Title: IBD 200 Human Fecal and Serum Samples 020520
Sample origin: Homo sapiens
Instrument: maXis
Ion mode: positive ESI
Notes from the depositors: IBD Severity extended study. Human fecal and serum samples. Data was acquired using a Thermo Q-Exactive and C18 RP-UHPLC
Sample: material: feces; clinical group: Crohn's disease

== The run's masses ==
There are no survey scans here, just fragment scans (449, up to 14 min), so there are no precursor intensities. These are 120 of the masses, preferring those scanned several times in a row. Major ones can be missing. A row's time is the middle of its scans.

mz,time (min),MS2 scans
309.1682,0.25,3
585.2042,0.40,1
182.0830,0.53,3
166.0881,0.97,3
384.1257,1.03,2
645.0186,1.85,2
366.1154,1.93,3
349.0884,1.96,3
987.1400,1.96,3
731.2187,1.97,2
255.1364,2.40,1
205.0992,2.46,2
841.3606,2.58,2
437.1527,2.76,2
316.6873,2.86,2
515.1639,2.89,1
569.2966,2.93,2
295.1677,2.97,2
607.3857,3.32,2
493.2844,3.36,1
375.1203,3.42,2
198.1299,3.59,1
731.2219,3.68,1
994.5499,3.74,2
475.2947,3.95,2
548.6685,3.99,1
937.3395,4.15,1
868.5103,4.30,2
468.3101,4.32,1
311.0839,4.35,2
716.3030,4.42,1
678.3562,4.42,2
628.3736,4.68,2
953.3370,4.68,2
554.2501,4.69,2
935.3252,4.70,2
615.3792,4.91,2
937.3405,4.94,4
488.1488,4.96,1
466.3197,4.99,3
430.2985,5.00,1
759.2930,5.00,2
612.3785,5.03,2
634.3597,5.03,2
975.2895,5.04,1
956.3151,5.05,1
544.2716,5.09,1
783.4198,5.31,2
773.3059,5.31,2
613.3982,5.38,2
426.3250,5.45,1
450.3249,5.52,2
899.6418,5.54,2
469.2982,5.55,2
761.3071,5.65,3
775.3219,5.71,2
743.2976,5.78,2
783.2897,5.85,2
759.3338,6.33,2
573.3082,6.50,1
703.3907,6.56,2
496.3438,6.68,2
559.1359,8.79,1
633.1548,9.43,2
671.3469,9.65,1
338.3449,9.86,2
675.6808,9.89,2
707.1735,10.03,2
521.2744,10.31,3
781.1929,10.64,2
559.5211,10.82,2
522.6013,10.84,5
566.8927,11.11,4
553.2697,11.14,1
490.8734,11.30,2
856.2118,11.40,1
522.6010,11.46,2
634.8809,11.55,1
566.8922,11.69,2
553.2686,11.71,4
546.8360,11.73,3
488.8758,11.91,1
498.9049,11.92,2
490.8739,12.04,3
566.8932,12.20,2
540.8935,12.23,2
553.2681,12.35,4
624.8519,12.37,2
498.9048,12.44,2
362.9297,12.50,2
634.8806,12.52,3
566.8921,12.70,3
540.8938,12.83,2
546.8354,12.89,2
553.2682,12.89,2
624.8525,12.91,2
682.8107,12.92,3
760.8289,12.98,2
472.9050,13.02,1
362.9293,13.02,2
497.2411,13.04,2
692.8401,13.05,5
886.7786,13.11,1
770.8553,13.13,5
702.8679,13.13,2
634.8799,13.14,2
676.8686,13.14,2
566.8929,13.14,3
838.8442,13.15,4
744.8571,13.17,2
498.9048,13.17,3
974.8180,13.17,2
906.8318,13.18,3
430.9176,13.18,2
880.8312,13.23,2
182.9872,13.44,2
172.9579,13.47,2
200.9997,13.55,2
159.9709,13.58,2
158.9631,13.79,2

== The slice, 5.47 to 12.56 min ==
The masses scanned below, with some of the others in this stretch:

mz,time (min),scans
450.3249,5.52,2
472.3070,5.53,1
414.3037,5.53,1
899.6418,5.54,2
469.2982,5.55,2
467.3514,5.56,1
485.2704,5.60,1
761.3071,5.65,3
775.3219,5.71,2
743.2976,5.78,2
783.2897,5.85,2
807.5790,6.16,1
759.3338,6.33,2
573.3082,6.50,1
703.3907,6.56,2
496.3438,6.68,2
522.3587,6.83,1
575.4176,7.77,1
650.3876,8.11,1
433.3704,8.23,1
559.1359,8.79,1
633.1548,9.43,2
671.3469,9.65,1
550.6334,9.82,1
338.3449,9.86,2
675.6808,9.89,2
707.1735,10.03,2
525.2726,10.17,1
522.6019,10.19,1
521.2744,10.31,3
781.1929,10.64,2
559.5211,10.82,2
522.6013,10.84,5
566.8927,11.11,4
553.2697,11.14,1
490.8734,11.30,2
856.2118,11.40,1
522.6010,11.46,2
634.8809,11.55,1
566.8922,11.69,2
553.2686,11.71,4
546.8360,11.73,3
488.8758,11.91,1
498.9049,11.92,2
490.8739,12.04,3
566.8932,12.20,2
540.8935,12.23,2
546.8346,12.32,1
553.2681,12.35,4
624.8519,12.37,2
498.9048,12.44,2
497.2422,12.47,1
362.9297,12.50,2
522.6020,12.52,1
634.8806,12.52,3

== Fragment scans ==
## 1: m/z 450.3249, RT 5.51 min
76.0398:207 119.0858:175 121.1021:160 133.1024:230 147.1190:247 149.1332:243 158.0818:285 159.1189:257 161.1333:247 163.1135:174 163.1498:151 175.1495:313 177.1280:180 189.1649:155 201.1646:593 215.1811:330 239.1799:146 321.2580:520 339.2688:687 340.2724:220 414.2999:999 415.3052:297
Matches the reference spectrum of Glycoursodeoxycholic acid. Formula C26H43NO5, ion [M+H]+, structure C(C)(CCC(O)=NCC(=O)O)C1CCC2C3C(O)CC4CC(O)CCC4(C)C3CCC12C. The spectrum does not separate it from glycodeoxycholic acid (CC(CCC(=O)NCC(=O)O)C1CCC2C3CCC4CC(O)CCC4(C)C3CC(O)C12C). Belongs to Steroids and steroid derivatives.
Peaks:
76.0398 C2H6NO2+
119.0858 C9H11+
121.1021 C9H13+
133.1024 C10H13+
149.1332 C11H17+
158.0818 C7H12NO3+
161.1333 C12H17+
175.1495 C13H19+
177.1280 C12H17O+
189.1649 C14H21+
201.1646 C15H21+
215.1811 C16H23+
239.1799 C18H23+
321.2580 C24H33+
339.2688 C24H35O+
414.2999 C26H40NO3+ loss of 2 H2O

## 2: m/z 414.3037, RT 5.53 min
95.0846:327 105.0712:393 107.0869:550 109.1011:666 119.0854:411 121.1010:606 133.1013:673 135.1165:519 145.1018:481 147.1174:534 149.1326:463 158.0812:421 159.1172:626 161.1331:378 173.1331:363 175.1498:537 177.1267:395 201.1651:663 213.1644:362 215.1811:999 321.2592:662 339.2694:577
Appears at about the same time as scan 1, and the two masses fit one molecule, C26H43NO5, as [M+H]+ there and [M+H-2H2O]+ here. So this ion is probably C26H40NO3+.
Peaks:
105.0712 C8H9+
107.0869 C8H11+
109.1011 C8H13+
119.0854 C9H11+
121.1010 C9H13+
133.1013 C10H13+
135.1165 C10H15+
145.1018 C11H13+
147.1174 C11H15+
149.1326 C11H17+
158.0812 C7H12NO3+
159.1172 C12H15+
161.1331 C12H17+
173.1331 C13H17+
175.1498 C13H19+
201.1651 C15H21+
213.1644 C16H21+
215.1811 C16H23+ loss of C10H17NO3
321.2592 C24H33+ loss of C2H7NO3
339.2694 C24H35O+ loss of C2H5NO2

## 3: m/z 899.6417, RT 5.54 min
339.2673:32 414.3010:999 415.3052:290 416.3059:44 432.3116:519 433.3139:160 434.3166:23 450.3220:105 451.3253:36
Ion formula C52H87N2O10+; adduct and structure open. (p = 1.00). Likely class: Steroids and steroid derivatives.
Peaks:
414.3010 C26H40NO3+
432.3116 C26H42NO4+
450.3220 C26H44NO5+

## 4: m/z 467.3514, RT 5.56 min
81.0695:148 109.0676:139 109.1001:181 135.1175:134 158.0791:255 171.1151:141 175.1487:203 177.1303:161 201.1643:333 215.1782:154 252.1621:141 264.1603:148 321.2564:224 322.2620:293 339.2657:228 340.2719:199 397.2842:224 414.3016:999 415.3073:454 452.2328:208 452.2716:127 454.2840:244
[M+NH4]+ of C26H43NO5; a weak lead is Glycoursodeoxycholic acid, CC(CCC(=O)NCC(=O)O)C1CCC2C3C(O)CC4CC(O)CCC4(C)C3CCC12C or something close to it. (p = 0.58). Likely class: Steroids and steroid derivatives.
Peaks:
81.0695 C6H9+
135.1175 C10H15+
175.1487 C13H19+
201.1643 C15H21+
252.1621 C17H20N2+•
264.1603 C15H22NO3+
321.2564 C19H33N2O2+ loss of C7H14O3
322.2620 C19H34N2O2+•
339.2657 C19H35N2O3+ loss of C7H12O2
397.2842 C22H39NO5+•
414.3016 C26H40NO3+ loss of 2 H2O + NH3

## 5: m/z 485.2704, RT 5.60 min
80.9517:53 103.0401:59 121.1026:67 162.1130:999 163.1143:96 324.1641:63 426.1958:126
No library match. Formula: undetermined. Precursor loses C3H9N to 426.1958. Low-mass fragments fit 103.0401 C4H7O3+.

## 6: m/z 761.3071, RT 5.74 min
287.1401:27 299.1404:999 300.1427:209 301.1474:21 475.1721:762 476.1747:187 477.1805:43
[M+H]+ of C39H44N4O12; a weak lead is Bilirubin glucuronide, C=CC1=C(C)C(=Cc2[nH]c(Cc3[nH]c(C=C4NC(=O)C(C)=C4C=C)c(C)c3CCC(=O)O)c(CCC(=O)OC3OC(C(=O)O)C(O)C(O)C3O)c2C)NC1=O or something close to it. (p = 0.53). Likely class: Tetrapyrroles and derivatives.
Structure candidates for C39H44N4O12 [M+H]+, most likely first:
Bilirubin glucuronide, C=CC1=C(C)C(=Cc2[nH]c(Cc3[nH]c(C=C4NC(=O)C(C)=C4C=C)c(C)c3CCC(=O)O)c(CCC(=O)OC3OC(C(=O)O)C(O)C(O)C3O)c2C)NC1=O 23%
mono(glucosyluronic acid)bilirubin, C=CC1=C(C)C(=Cc2[nH]c(Cc3[nH]c(C=C4NC(=O)C(C)=C4C=C)c(C)c3CCC(=O)OC3OC(C(=O)O)C(O)C(O)C3O)c(CCC(=O)O)c2C)NC1=O 21%
C=CC1=C(C)C(=Cc2[nH]c(Cc3[nH]c(C=C4NC(=O)C(C)=C4C=C)c(C)c3CCC(=O)O)c(CCC(=O)OC3C(O)C(O)OC(C(=O)O)C3O)c2C)NC1=O 3%
C=CC1=C(C)C(=Cc2[nH]c(Cc3[nH]c(C=C4NC(=O)C(C)=C4C=C)c(C)c3CCC(=O)O)c(CCC(=O)OC3C(O)OC(C(=O)O)C(O)C3O)c2C)NC1=O 3%
none of these 50%
Peaks:
299.1404 C17H19N2O3+
475.1721 C23H27N2O9+

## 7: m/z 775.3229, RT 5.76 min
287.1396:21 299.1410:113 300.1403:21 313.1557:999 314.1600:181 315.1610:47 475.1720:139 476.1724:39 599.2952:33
Likely formula C40H46N4O12 ([M+H]+, ion C40H47N4O12+). (p = 0.97). Likely class: Tetrapyrroles and derivatives.
Peaks:
299.1410 C17H19N2O3+
313.1557 C18H21N2O3+
475.1720 C23H27N2O9+

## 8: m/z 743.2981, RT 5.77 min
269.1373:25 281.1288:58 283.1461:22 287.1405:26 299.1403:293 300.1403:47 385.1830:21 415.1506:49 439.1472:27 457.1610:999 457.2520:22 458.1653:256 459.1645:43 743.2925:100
Ion formula C39H43N4O11+; adduct and structure open. This ion alone may not settle the call. (p = 0.92).
Peaks:
281.1288 C17H17N2O2+
299.1403 C17H19N2O3+
415.1506 C21H23N2O7+
457.1610 C23H25N2O8+
743.2925 C39H43N4O11+ precursor

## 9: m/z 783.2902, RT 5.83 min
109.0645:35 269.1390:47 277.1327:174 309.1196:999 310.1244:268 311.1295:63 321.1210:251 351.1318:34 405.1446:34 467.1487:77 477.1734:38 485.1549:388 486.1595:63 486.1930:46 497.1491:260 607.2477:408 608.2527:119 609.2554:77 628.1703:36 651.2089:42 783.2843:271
[M+Na]+ of C39H44N4O12; a weak lead is C=CC1=C(C)C(=Cc2[nH]c(Cc3[nH]c(C=C4NC(=O)C(C)=C4C=C)c(C)c3CCC(=O)O)c(CCC(=O)OC3C(O)OC(C(=O)O)C(O)C3O)c2C)NC1=O or something close to it. (p = 0.51). Likely class: Tetrapyrroles and derivatives. This ion alone may not settle the call.
Peaks:
277.1327 C16H18N2NaO+
651.2089 C33H32N4NaO9+ loss of C6H12O3
783.2843 C39H44N4NaO12+ precursor

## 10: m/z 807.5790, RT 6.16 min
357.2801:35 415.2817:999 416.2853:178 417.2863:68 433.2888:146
Ion formula C48H80NaO8+; adduct and structure open. (p = 0.97). Likely class: Steroids and steroid derivatives.
Peaks:
415.2817 C24H40NaO4+

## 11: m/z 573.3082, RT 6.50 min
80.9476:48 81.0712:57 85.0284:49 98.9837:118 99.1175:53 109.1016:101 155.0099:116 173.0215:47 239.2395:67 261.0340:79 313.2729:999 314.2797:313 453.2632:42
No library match. Formula: undetermined. Low-mass fragments fit 109.1016 C8H13+, 99.1175 C7H15+.

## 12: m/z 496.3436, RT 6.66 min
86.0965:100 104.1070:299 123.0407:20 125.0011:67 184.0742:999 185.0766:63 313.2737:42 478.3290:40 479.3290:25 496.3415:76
[M+H]+ of LPC 16:0, C24H50NO7P (rule-based lipid annotation).
Peaks:
86.0965 C5H12N+
104.1070 C5H14NO+
125.0011 C2H6O4P+
184.0742 C5H15NO4P+
313.2737 C19H37O3+ loss of C5H14NO4P
496.3415 C24H51NO7P+ precursor

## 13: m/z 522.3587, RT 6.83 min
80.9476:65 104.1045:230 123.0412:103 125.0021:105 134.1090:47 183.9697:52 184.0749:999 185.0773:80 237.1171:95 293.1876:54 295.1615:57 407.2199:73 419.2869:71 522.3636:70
Ion formula C26H53NO7P+; adduct and structure open. (p = 0.98). Likely class: Glycerophospholipids. A better scan would help confirm this.
Peaks:
184.0749 C5H15NO4P+
293.1876 C14H30O4P+
407.2199 C19H36O7P+ loss of C7H17N
522.3636 C26H53NO7P+ precursor

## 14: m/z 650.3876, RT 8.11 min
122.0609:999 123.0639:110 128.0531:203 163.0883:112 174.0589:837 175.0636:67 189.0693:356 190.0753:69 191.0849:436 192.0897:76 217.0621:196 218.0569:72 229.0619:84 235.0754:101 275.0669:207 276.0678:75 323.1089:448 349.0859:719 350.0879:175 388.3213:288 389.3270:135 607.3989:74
Best ion formula, uncertain: C34H56N3O7S+. (p = 0.58).
Peaks:
122.0609 C7H8NO+
128.0531 C6H10NS+
174.0589 C7H12NO2S+
189.0693 C7H13N2O2S+
191.0849 C7H15N2O2S+
217.0621 C11H9N2O3+
218.0569 C10H8N3O3+
229.0619 C12H9N2O3+
275.0669 C13H11N2O5+
388.3213 C25H42NO2+

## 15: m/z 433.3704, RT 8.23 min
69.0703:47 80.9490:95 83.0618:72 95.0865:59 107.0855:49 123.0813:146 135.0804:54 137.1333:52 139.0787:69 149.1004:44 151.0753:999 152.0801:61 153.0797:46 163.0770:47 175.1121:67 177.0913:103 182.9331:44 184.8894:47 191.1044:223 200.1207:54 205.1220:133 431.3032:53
Likely formula C28H48O3 ([M+H]+, ion C28H49O3+). (p = 0.91). Likely class: Prenol lipids.
Peaks:
69.0703 C5H9+
95.0865 C7H11+
107.0855 C8H11+
123.0813 C8H11O+
135.0804 C9H11O+
137.1333 C10H17+
151.0753 C9H11O2+
163.0770 C10H11O2+
175.1121 C12H15O+
177.0913 C11H13O2+
205.1220 C13H17O2+

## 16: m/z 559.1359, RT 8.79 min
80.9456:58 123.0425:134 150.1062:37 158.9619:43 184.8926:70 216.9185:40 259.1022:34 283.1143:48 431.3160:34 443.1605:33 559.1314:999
Best ion formula, uncertain: C25H27N4O7S2+. (p = 0.56).
Structure candidates for C25H26N4O7S2 [M+H]+, most likely first:
COc1cccc(C=NNC(=O)C2CN(S(=O)(=O)c3ccccc3)CCN2S(=O)(=O)c2ccccc2)c1O 38%
none of these 62%
Peaks:
123.0425 C5H5N3O+•
150.1062 C5H16N3S+
158.9619 C4HNO4S+•
443.1605 C22H27N4O2S2+ loss of C3O5
559.1314 C25H27N4O7S2+ precursor

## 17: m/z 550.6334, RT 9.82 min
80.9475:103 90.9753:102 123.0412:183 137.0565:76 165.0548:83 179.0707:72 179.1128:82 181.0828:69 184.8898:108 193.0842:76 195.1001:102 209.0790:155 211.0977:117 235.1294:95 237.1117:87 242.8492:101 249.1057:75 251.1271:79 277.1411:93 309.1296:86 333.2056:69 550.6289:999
Best ion formula, uncertain: C38H80N+.

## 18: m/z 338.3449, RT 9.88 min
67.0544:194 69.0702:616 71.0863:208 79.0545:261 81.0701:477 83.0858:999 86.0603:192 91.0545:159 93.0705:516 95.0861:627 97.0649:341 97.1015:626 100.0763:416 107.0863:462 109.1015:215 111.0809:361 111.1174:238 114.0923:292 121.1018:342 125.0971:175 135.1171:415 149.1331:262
Ion formula C22H44NO+; adduct and structure open. (p = 1.00). Likely class: Fatty Acyls.
Peaks:
67.0544 C5H7+
69.0702 C5H9+
71.0863 C5H11+
79.0545 C6H7+
81.0701 C6H9+
83.0858 C6H11+
86.0603 C4H8NO+
91.0545 C7H7+
93.0705 C7H9+
95.0861 C7H11+
97.0649 C6H9O+
97.1015 C7H13+
100.0763 C5H10NO+
107.0863 C8H11+
109.1015 C8H13+
111.0809 C7H11O+
111.1174 C8H15+
114.0923 C6H12NO+
121.1018 C9H13+
125.0971 C8H13O+
135.1171 C10H15+
149.1331 C11H17+

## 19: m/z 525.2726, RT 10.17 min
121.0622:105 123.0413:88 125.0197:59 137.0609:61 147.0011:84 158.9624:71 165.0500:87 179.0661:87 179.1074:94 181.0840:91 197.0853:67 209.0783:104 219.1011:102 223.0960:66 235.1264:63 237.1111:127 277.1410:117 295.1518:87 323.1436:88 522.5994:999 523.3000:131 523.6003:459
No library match. Formula: undetermined. Low-mass fragments fit 137.0609 C8H9O2+.

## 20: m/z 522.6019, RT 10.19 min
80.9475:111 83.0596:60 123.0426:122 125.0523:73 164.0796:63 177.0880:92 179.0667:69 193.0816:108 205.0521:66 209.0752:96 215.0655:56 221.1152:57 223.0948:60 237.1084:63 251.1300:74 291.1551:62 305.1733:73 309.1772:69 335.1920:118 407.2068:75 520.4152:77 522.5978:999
Best ion formula, uncertain: C36H76N+.

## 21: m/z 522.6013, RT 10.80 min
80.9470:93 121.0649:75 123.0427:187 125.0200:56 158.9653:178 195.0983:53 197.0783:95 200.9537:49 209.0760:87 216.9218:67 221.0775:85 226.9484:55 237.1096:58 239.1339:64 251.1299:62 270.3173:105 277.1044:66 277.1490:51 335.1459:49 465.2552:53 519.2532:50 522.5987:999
Best ion formula, uncertain: C36H76N+.

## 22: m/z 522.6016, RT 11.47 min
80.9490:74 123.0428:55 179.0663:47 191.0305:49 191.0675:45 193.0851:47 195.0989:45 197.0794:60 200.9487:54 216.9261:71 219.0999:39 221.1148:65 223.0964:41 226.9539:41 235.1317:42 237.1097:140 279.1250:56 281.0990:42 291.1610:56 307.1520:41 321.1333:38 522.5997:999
Best ion formula, uncertain: C36H76N+.

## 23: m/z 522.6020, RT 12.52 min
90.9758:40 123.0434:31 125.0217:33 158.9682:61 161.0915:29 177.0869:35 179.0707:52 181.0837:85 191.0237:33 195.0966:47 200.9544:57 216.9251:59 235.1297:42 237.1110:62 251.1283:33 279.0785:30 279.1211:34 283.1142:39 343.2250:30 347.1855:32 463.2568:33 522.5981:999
Best ion formula, uncertain: C36H76N+.

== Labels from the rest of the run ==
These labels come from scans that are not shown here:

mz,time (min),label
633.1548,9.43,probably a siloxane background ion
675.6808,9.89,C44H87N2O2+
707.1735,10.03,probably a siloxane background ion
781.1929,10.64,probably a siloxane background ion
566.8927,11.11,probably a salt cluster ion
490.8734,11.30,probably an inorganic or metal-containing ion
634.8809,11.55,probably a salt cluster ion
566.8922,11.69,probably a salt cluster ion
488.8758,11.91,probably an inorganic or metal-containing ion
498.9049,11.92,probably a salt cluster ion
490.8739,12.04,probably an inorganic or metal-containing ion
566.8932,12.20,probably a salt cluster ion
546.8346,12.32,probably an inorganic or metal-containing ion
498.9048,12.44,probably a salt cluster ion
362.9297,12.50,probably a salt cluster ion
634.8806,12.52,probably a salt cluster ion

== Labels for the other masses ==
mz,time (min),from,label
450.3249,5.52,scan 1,"putatively Glycoursodeoxycholic acid or an isomer, C26H43NO5 [M+H]+"
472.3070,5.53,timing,probably [M+Na]+ of the molecule that gives 450.3249 (putatively Glycoursodeoxycholic acid or an isomer)
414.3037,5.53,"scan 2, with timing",probably [M+H-2H2O]+ of the molecule that gives 450.3249 (putatively Glycoursodeoxycholic acid or an isomer)
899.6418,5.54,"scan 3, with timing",probably [2M+H]+ of the molecule that gives 467.3514 (tentatively Glycoursodeoxycholic acid or an isomer)
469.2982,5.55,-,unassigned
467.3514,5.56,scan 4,"tentatively Glycoursodeoxycholic acid or an isomer, C26H43NO5 [M+NH4]+"
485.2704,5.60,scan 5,unassigned
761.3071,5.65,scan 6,"tentatively Bilirubin glucuronide or an isomer, C39H44N4O12 [M+H]+"
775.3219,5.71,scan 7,probably C40H46N4O12 [M+H]+
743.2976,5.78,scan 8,probably C39H43N4O11+
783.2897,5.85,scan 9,"tentatively C=CC1=C(C)C(=Cc2[nH]c(Cc3[nH]c(C=C4NC(=O)C(C)=C4C=C)c(C)c3CCC(=O)O)c(CCC(=O)OC3C(O)OC(C(=O)O)C(O)C3O)c2C)NC1=O or an isomer, C39H44N4O12 [M+Na]+"
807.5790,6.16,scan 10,C48H80NaO8+
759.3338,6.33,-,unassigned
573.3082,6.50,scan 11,unassigned
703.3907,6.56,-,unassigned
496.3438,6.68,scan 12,"LPC 16:0, C24H50NO7P [M+H]+"
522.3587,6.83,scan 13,probably C26H53NO7P+
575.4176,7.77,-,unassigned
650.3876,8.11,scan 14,tentatively C34H56N3O7S+
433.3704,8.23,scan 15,probably C28H48O3 [M+H]+
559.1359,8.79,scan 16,tentatively C25H27N4O7S2+
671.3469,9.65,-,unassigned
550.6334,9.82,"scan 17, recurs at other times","tentatively C38H80N+ (perhaps background, or a peak's tail)"
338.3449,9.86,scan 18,C22H44NO+
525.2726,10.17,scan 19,unassigned
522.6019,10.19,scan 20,tentatively C36H76N+
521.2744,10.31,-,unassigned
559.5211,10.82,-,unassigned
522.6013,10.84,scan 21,tentatively C36H76N+
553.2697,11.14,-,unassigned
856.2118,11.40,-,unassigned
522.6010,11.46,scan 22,tentatively C36H76N+
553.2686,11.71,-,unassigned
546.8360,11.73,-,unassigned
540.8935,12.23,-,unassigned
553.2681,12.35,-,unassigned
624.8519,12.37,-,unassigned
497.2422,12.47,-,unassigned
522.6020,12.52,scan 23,tentatively C36H76N+

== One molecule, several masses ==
- At 5.52 min, 3 masses probably come from one molecule, putatively Glycoursodeoxycholic acid or an isomer (C26H43NO5): 450.3249 [M+H]+, 472.3070 [M+Na]+ and 414.3037 [M+H-2H2O]+.
- At 5.56 min, 2 masses probably come from one molecule, tentatively Glycoursodeoxycholic acid or an isomer (C26H43NO5): 467.3514 [M+NH4]+ and 899.6418 [2M+H]+.